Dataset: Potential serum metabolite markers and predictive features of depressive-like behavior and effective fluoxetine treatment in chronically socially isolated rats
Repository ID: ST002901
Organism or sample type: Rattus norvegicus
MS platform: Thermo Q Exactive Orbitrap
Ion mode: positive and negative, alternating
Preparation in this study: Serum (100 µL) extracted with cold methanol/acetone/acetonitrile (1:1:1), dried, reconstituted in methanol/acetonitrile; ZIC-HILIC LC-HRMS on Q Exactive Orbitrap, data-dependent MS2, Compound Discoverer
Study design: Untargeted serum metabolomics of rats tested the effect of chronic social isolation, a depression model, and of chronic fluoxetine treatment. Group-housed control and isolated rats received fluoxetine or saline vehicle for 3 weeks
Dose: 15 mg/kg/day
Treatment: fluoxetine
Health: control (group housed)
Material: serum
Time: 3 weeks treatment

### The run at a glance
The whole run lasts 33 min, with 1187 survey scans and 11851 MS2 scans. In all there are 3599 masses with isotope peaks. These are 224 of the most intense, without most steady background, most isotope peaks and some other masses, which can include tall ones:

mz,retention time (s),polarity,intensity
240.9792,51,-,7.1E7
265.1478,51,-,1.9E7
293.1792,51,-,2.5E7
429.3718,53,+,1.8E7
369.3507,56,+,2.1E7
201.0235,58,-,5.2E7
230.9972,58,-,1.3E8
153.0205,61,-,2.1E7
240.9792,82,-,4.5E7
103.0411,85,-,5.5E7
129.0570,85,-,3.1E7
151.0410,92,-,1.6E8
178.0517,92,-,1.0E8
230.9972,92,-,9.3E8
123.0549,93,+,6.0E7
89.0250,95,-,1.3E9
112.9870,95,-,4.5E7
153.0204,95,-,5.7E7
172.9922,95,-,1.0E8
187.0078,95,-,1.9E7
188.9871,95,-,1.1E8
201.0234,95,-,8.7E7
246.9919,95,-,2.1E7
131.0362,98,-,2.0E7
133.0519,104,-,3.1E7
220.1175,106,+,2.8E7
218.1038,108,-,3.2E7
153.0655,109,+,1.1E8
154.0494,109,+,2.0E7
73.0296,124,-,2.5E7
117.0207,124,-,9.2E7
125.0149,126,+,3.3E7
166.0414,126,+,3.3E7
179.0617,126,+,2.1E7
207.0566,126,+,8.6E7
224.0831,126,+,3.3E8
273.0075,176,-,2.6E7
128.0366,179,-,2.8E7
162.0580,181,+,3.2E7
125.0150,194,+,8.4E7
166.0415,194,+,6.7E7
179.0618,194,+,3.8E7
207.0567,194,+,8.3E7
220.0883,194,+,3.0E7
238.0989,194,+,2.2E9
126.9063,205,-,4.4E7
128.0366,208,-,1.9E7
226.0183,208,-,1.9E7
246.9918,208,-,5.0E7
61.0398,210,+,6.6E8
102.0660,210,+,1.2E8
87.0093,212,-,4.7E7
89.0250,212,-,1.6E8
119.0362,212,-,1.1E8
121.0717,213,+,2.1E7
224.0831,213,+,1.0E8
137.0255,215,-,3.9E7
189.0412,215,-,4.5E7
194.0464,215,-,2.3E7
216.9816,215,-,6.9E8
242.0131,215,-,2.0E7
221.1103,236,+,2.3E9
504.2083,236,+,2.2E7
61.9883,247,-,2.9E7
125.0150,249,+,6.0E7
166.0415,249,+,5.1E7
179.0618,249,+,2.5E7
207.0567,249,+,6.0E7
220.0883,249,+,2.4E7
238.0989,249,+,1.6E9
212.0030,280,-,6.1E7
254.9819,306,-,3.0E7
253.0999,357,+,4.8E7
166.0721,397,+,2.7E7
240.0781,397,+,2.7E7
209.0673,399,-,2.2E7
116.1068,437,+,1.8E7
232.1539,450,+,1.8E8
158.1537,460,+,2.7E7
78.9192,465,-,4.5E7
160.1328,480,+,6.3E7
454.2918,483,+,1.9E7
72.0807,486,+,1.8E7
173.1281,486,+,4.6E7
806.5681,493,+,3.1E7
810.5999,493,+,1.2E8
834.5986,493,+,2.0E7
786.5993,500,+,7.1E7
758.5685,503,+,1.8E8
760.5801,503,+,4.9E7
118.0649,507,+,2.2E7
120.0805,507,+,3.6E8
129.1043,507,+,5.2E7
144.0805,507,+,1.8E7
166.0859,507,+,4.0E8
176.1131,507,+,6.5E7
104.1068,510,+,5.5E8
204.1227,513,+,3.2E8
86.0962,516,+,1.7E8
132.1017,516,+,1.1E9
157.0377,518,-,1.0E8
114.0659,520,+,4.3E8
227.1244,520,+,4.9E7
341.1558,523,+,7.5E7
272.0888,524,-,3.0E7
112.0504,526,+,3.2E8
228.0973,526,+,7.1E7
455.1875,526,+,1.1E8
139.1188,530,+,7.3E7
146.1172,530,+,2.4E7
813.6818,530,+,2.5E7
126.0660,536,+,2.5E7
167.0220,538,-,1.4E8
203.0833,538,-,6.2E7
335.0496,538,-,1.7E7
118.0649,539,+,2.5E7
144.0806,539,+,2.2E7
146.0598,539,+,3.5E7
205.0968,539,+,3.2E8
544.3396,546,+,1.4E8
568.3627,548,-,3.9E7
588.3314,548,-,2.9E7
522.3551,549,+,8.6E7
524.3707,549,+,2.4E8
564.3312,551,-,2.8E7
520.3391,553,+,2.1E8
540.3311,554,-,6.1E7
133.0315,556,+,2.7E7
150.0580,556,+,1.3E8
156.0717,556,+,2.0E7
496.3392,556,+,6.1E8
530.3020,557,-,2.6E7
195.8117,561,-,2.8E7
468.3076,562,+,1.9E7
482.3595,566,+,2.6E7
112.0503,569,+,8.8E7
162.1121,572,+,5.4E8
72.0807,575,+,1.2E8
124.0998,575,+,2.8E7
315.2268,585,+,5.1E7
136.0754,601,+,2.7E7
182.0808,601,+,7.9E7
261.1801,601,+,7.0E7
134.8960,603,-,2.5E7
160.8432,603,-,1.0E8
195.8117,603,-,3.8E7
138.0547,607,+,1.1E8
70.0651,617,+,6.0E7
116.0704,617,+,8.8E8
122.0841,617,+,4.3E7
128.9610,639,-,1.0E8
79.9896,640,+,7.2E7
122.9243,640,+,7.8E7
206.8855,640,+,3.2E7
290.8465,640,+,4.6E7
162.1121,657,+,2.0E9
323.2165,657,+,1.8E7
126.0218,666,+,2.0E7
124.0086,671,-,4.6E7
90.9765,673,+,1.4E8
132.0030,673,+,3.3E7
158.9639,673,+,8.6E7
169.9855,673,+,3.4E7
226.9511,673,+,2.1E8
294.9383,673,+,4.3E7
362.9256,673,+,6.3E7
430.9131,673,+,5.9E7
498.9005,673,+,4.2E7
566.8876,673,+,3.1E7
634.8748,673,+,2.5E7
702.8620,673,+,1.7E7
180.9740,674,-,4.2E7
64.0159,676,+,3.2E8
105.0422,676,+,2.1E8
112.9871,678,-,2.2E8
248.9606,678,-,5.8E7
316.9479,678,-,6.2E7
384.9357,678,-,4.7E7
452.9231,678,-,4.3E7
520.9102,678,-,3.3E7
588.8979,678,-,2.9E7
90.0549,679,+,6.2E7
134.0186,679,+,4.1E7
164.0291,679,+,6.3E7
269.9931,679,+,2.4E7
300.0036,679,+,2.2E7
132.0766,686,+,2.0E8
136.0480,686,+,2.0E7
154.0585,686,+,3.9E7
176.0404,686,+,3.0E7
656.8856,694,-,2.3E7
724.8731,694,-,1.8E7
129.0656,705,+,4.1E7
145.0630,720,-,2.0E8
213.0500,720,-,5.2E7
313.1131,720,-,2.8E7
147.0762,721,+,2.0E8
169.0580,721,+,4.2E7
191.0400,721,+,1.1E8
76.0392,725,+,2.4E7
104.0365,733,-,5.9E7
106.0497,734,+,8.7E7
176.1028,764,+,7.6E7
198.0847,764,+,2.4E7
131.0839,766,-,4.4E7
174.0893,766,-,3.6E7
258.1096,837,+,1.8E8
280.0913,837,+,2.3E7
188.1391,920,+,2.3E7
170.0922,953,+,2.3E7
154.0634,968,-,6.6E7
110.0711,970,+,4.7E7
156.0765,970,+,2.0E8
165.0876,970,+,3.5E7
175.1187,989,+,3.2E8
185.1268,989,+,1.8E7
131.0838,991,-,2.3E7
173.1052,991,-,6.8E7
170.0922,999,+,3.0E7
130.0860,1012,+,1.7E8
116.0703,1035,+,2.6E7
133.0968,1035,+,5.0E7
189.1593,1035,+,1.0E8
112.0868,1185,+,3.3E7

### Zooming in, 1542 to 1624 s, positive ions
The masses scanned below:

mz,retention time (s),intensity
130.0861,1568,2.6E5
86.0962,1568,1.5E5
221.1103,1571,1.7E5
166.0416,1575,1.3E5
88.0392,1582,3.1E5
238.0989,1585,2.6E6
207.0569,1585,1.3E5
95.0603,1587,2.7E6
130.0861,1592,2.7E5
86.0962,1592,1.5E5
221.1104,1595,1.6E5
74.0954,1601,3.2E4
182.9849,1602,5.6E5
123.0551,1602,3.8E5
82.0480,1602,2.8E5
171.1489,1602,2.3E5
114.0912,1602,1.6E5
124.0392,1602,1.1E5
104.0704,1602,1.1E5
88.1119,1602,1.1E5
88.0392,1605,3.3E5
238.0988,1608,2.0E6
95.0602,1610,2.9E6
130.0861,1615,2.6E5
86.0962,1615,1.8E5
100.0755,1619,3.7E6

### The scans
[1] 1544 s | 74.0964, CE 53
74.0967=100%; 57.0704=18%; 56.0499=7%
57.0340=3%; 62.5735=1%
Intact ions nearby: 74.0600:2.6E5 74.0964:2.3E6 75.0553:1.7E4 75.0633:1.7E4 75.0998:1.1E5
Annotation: Composition C4H12N+; not identified further. Class: Organonitrogen compounds.
Peak formulas, by exact mass:
- 74.0967 C4H12N+ (precursor)
- 57.0704 C4H9+ (NH3 lost)

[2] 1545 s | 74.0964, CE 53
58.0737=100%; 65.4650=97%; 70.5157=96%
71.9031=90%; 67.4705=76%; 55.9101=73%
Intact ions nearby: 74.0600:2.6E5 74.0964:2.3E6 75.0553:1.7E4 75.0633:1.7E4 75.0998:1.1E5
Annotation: Tentative composition C4H12N+. Much of the strong signal is not assigned to this ion.

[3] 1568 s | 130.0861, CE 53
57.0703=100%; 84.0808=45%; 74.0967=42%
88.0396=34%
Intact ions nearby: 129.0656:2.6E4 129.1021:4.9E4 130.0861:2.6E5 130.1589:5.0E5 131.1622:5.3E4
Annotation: Composition C6H12NO2+; not identified further.
Ranked candidates for C6H11NO2 [M+H]+:
- Pipecolic acid, O=C(O)C1CCCCN1 (0.11)
- something else (0.89)
Peak formulas, by exact mass:
- 88.0396 C3H6NO2+ (C3H6 lost)
- 84.0808 C5H10N+ (CH2O2 lost)
- 74.0967 C4H12N+ (C2O2 lost)
- 57.0703 C4H9+ (C2H3NO2 lost)

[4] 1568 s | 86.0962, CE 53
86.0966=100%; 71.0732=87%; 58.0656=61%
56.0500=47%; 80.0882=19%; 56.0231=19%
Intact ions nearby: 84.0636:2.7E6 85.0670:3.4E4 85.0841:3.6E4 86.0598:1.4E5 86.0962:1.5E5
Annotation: Composition C5H12N+; not identified further. Class: Organonitrogen compounds.
Peak formulas, by exact mass:
- 86.0966 C5H12N+ (precursor)
- 58.0656 C3H8N+ (C2H4 lost)
- 56.0500 C3H6N+ (C2H6 lost)

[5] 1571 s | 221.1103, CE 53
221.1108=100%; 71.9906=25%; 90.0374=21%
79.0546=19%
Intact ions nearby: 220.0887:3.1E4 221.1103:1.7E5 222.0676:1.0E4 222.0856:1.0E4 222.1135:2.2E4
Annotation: Best structure, with high confidence: Xylazine, Cc1cccc(C)c1NC1=NCCCS1 (C12H16N2S, [M+H]+).
Ranked candidates for C12H16N2S [M+H]+:
- Xylazine, Cc1cccc(C)c1NC1=NCCCS1 (0.93)
- something else (0.07)
Peak formulas, by exact mass:
- 221.1108 C12H17N2S+ (precursor)
- 90.0374 C3H8NS+
- 79.0546 C6H7+
- 71.9906 C2H2NS+

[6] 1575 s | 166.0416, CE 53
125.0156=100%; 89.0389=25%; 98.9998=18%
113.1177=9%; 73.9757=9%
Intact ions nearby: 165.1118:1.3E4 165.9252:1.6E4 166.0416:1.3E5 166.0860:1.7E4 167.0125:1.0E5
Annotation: Composition C9H9ClN+; not identified further. Class: Benzene and substituted derivatives.
Peak formulas, by exact mass:
- 125.0156 C7H6Cl+ (C2H3N lost)
- 98.9998 C5H4Cl+ (C4H5N lost)
- 89.0389 C7H5+ (C2H4ClN lost)

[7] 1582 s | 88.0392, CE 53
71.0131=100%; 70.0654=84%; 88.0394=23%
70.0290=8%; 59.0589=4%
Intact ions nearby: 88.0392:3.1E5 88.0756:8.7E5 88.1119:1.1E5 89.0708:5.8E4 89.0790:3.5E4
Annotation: Composition C3H6NO2+; not identified further.
Peak formulas, by exact mass:
- 88.0394 C3H6NO2+ (precursor)
- 71.0131 C3H3O2+ (NH3 lost)
- 70.0290 C3H4NO+ (H2O lost)

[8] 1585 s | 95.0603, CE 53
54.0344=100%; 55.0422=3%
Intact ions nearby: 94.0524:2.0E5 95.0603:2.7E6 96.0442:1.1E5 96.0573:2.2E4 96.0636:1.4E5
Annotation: Composition C5H7N2+; not identified further.
Peak formulas, by exact mass:
- 54.0344 C3H4N+ (C2H3N lost)

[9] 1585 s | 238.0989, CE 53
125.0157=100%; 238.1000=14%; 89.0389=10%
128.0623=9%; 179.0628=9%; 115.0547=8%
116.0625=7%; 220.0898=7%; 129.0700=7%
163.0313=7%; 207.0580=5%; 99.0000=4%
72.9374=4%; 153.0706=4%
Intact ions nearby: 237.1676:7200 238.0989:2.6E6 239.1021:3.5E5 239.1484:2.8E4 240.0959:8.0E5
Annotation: Tentative: Ketamine (C13H16ClNO, [M+H]+), CNC1(c2ccccc2Cl)CCCCC1=O, or a close isomer. (Benzene and substituted derivatives).
Peak formulas, by exact mass:
- 238.1000 C13H17ClNO+ (precursor)
- 163.0313 C10H8Cl+ (C3H9NO lost)
- 129.0700 C10H9+
- 125.0157 C7H6Cl+
- 115.0547 C9H7+
- 99.0000 C5H4Cl+
- 89.0389 C7H5+

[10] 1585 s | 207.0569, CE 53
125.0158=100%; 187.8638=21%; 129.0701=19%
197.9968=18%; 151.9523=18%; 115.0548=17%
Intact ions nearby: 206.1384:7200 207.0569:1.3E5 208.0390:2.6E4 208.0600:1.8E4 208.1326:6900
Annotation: Composition C12H12ClO+; not identified further.
Peak formulas, by exact mass:
- 129.0701 C10H9+ (C2H3ClO lost)
- 125.0158 C7H6Cl+ (C5H6O lost)
- 115.0548 C9H7+ (C3H5ClO lost)

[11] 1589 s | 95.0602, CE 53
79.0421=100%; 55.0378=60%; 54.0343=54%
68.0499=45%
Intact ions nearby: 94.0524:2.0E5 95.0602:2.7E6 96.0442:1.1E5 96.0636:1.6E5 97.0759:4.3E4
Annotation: Composition C5H7N2+; not identified further.
Peak formulas, by exact mass:
- 79.0421 C5H5N+•
- 68.0499 C4H6N+ (HCN lost)
- 54.0343 C3H4N+ (C2H3N lost)

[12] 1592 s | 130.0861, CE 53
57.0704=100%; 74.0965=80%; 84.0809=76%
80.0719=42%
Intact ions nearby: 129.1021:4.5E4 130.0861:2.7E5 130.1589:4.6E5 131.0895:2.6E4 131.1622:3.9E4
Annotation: Composition C6H12NO2+; not identified further.
Ranked candidates for C6H11NO2 [M+H]+:
- Pipecolic acid, O=C(O)C1CCCCN1 (0.10)
- something else (0.90)
Peak formulas, by exact mass:
- 84.0809 C5H10N+ (CH2O2 lost)
- 74.0965 C4H12N+ (C2O2 lost)
- 57.0704 C4H9+ (C2H3NO2 lost)

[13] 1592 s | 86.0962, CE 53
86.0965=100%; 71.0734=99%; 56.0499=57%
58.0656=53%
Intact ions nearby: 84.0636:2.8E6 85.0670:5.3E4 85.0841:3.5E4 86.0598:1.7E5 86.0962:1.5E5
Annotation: Composition C5H12N+; not identified further. Class: Organonitrogen compounds.
Peak formulas, by exact mass:
- 86.0965 C5H12N+ (precursor)
- 58.0656 C3H8N+ (C2H4 lost)
- 56.0499 C3H6N+ (C2H6 lost)

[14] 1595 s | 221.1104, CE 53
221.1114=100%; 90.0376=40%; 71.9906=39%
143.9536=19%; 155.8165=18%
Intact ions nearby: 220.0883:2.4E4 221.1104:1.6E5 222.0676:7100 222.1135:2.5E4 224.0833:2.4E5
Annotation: Best structure, with high confidence: Xylazine, Cc1cccc(C)c1NC1=NCCCS1 (C12H16N2S, [M+H]+).
Ranked candidates for C12H16N2S [M+H]+:
- Xylazine, Cc1cccc(C)c1NC1=NCCCS1 (0.93)
- something else (0.07)
Peak formulas, by exact mass:
- 221.1114 C12H17N2S+ (precursor)
- 90.0376 C3H8NS+
- 71.9906 C2H2NS+

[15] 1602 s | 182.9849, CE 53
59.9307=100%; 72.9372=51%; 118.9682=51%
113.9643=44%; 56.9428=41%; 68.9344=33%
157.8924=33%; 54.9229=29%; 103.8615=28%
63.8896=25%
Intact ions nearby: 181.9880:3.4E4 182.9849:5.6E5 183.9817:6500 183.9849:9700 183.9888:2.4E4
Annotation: Reads as inorganic or metal-containing ion.

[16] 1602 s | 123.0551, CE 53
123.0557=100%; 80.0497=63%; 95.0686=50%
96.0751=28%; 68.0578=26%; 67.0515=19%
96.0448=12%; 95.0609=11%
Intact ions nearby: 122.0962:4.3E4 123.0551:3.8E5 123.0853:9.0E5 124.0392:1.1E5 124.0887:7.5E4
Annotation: Best structure, with high confidence: Nicotinamide, NC(=O)c1cccnc1 (C6H6N2O, [M+H]+). The spectrum may be mixed.

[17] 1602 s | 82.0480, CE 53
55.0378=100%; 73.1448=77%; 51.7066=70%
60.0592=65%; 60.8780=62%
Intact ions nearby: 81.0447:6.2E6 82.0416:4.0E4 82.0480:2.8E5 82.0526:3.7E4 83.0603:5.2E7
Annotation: Composition C4H5N2+; not identified further. The selected precursor is its M+1 isotope peak.

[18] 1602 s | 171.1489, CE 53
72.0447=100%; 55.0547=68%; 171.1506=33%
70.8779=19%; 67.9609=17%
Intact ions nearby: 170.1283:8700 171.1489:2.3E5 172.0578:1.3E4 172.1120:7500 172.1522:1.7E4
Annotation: C9H19N2O+; most likely C9H18N2O as [M+H]+. No structure assigned.
Ranked candidates for C9H18N2O [M+H]+:
- 3-Cyclohexyl-1,1-dimethylurea, CN(C)C(=O)NC1CCCCC1 (0.25)
- something else (0.75)
Peak formulas, by exact mass:
- 171.1506 C9H19N2O+ (precursor)
- 72.0447 C3H6NO+ (C6H13N lost)
- 55.0547 C4H7+

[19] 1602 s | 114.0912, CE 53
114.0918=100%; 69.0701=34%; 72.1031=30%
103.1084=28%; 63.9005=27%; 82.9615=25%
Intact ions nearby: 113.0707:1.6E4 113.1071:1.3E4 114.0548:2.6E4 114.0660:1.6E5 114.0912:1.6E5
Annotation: Composition C6H12NO+; not identified further. The spectrum may be mixed.

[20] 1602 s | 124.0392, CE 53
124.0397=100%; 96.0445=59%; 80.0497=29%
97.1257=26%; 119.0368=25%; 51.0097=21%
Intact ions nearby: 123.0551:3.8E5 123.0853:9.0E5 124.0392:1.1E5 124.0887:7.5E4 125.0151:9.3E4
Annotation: C6H6NO2+; most likely C6H5NO2 as [M+H]+. No structure assigned. The spectrum may be mixed.
Ranked candidates for C6H5NO2 [M+H]+:
- nicotinic acid, O=C(O)c1cccnc1 (0.48)
- Isonicotinic acid, O=C(O)c1ccncc1 (0.23)
- 2-Hydroxy-4-imino-2,5-cyclohexadienone, NC1=CC(=O)C(=O)C=C1 (0.03)
- something else (0.26)
Peak formulas, by exact mass:
- 124.0397 C6H6NO2+ (precursor)
- 96.0445 C5H6NO+ (CO lost)
- 80.0497 C5H6N+ (CO2 lost)
- 51.0097 C3HN+•

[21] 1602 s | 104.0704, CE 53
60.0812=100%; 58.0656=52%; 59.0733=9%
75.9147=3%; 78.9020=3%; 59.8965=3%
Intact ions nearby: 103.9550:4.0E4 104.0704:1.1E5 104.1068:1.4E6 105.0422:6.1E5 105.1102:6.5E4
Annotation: C4H10NO2+; most likely C4H9NO2 as [M+H]+. No structure assigned. The spectrum may be mixed.
Peak formulas, by exact mass:
- 60.0812 C3H10N+ (CO2 lost)
- 58.0656 C3H8N+ (CH2O2 lost)

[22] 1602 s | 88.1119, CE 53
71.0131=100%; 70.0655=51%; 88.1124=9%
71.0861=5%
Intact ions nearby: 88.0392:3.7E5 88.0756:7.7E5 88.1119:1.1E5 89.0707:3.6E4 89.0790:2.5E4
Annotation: Composition C5H14N+; not identified further. The spectrum may be mixed.

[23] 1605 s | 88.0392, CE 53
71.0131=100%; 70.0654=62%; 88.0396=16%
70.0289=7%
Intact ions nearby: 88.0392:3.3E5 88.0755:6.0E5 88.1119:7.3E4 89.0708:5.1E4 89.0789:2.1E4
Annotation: Composition C3H6NO2+; not identified further.
Peak formulas, by exact mass:
- 88.0396 C3H6NO2+ (precursor)
- 71.0131 C3H3O2+ (NH3 lost)
- 70.0289 C3H4NO+ (H2O lost)

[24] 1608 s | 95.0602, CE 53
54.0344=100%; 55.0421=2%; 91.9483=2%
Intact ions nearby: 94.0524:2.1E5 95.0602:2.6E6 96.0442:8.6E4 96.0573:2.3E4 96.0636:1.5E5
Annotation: Composition C5H7N2+; not identified further.
Peak formulas, by exact mass:
- 54.0344 C3H4N+ (C2H3N lost)

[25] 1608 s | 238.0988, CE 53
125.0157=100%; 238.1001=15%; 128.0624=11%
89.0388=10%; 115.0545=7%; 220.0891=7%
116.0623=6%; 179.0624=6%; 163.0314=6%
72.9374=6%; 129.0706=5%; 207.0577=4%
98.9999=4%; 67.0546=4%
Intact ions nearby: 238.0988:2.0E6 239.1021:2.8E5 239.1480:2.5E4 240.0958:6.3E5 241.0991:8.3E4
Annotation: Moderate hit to Ketamine, CNC1(c2ccccc2Cl)CCCCC1=O; C13H16ClNO as [M+H]+. The formula is firmer than the structure. (Benzene and substituted derivatives).
Peak formulas, by exact mass:
- 238.1001 C13H17ClNO+ (precursor)
- 163.0314 C10H8Cl+ (C3H9NO lost)
- 129.0706 C10H9+
- 128.0624 C10H8+•
- 125.0157 C7H6Cl+
- 115.0545 C9H7+
- 98.9999 C5H4Cl+
- 89.0388 C7H5+
- 67.0546 C5H7+

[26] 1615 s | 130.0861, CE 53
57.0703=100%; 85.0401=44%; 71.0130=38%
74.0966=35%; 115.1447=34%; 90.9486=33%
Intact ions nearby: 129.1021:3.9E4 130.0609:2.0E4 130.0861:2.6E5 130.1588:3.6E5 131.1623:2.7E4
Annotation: Composition C6H12NO2+; not identified further.
Peak formulas, by exact mass:
- 74.0966 C4H12N+ (C2O2 lost)
- 71.0130 C3H3O2+ (C3H9N lost)
- 57.0703 C4H9+ (C2H3NO2 lost)

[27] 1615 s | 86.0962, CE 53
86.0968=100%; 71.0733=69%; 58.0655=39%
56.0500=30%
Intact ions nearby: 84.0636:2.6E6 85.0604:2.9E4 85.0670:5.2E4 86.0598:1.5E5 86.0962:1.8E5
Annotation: Composition C5H12N+; not identified further. Class: Organonitrogen compounds.
Peak formulas, by exact mass:
- 86.0968 C5H12N+ (precursor)
- 58.0655 C3H8N+ (C2H4 lost)
- 56.0500 C3H6N+ (C2H6 lost)

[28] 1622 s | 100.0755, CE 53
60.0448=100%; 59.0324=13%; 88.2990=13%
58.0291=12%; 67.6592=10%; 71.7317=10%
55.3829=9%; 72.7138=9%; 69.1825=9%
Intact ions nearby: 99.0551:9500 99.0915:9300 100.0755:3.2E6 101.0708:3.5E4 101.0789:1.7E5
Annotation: Composition C5H10NO+; not identified further.
Peak formulas, by exact mass:
- 60.0448 C2H6NO+ (C3H4 lost)
- 58.0291 C2H4NO+ (C3H6 lost)

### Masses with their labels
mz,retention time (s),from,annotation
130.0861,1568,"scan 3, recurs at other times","C6H12NO2+ (perhaps background, or a peak's tail)"
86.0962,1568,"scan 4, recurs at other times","C5H12N+ (perhaps background, or a peak's tail)"
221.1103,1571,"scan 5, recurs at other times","Xylazine, C12H16N2S [M+H]+ (perhaps background, or a peak's tail)"
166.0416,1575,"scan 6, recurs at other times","C9H9ClN+ (perhaps background, or a peak's tail)"
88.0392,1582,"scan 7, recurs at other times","C3H6NO2+ (perhaps background, or a peak's tail)"
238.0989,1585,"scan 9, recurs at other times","tentatively Ketamine or an isomer, C13H16ClNO [M+H]+ (perhaps background, or a peak's tail)"
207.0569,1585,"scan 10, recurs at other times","C12H12ClO+ (perhaps background, or a peak's tail)"
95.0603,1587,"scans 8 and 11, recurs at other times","C5H7N2+ (perhaps background, or a peak's tail)"
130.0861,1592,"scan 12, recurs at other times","C6H12NO2+ (perhaps background, or a peak's tail)"
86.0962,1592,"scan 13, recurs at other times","C5H12N+ (perhaps background, or a peak's tail)"
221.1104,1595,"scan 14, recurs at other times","Xylazine, C12H16N2S [M+H]+ (perhaps background, or a peak's tail)"
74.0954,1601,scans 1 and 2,C4H12N+
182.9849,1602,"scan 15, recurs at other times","probably an inorganic or metal-containing ion (perhaps background, or a peak's tail)"
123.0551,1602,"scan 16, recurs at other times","likely Nicotinamide, C6H6N2O [M+H]+ (the spectrum may be mixed) (perhaps background, or a peak's tail)"
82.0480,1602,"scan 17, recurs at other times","perhaps an isotope peak of C4H5N2+ (perhaps background, or a peak's tail)"
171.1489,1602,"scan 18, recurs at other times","probably C9H18N2O [M+H]+ (perhaps background, or a peak's tail)"
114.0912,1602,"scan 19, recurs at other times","probably C6H12NO+ (the spectrum may be mixed) (perhaps background, or a peak's tail)"
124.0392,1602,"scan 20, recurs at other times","probably C6H5NO2 [M+H]+ (the spectrum may be mixed) (perhaps background, or a peak's tail)"
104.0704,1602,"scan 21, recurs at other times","probably C4H9NO2 [M+H]+ (the spectrum may be mixed) (perhaps background, or a peak's tail)"
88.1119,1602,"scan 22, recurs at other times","probably C5H14N+ (the spectrum may be mixed) (perhaps background, or a peak's tail)"
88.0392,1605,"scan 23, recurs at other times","C3H6NO2+ (perhaps background, or a peak's tail)"
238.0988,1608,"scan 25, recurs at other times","tentatively Ketamine or an isomer, C13H16ClNO [M+H]+ (perhaps background, or a peak's tail)"
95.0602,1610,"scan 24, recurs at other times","C5H7N2+ (perhaps background, or a peak's tail)"
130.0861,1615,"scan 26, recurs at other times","C6H12NO2+ (perhaps background, or a peak's tail)"
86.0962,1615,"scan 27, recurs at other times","C5H12N+ (perhaps background, or a peak's tail)"
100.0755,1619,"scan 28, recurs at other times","C5H10NO+ (perhaps background, or a peak's tail)"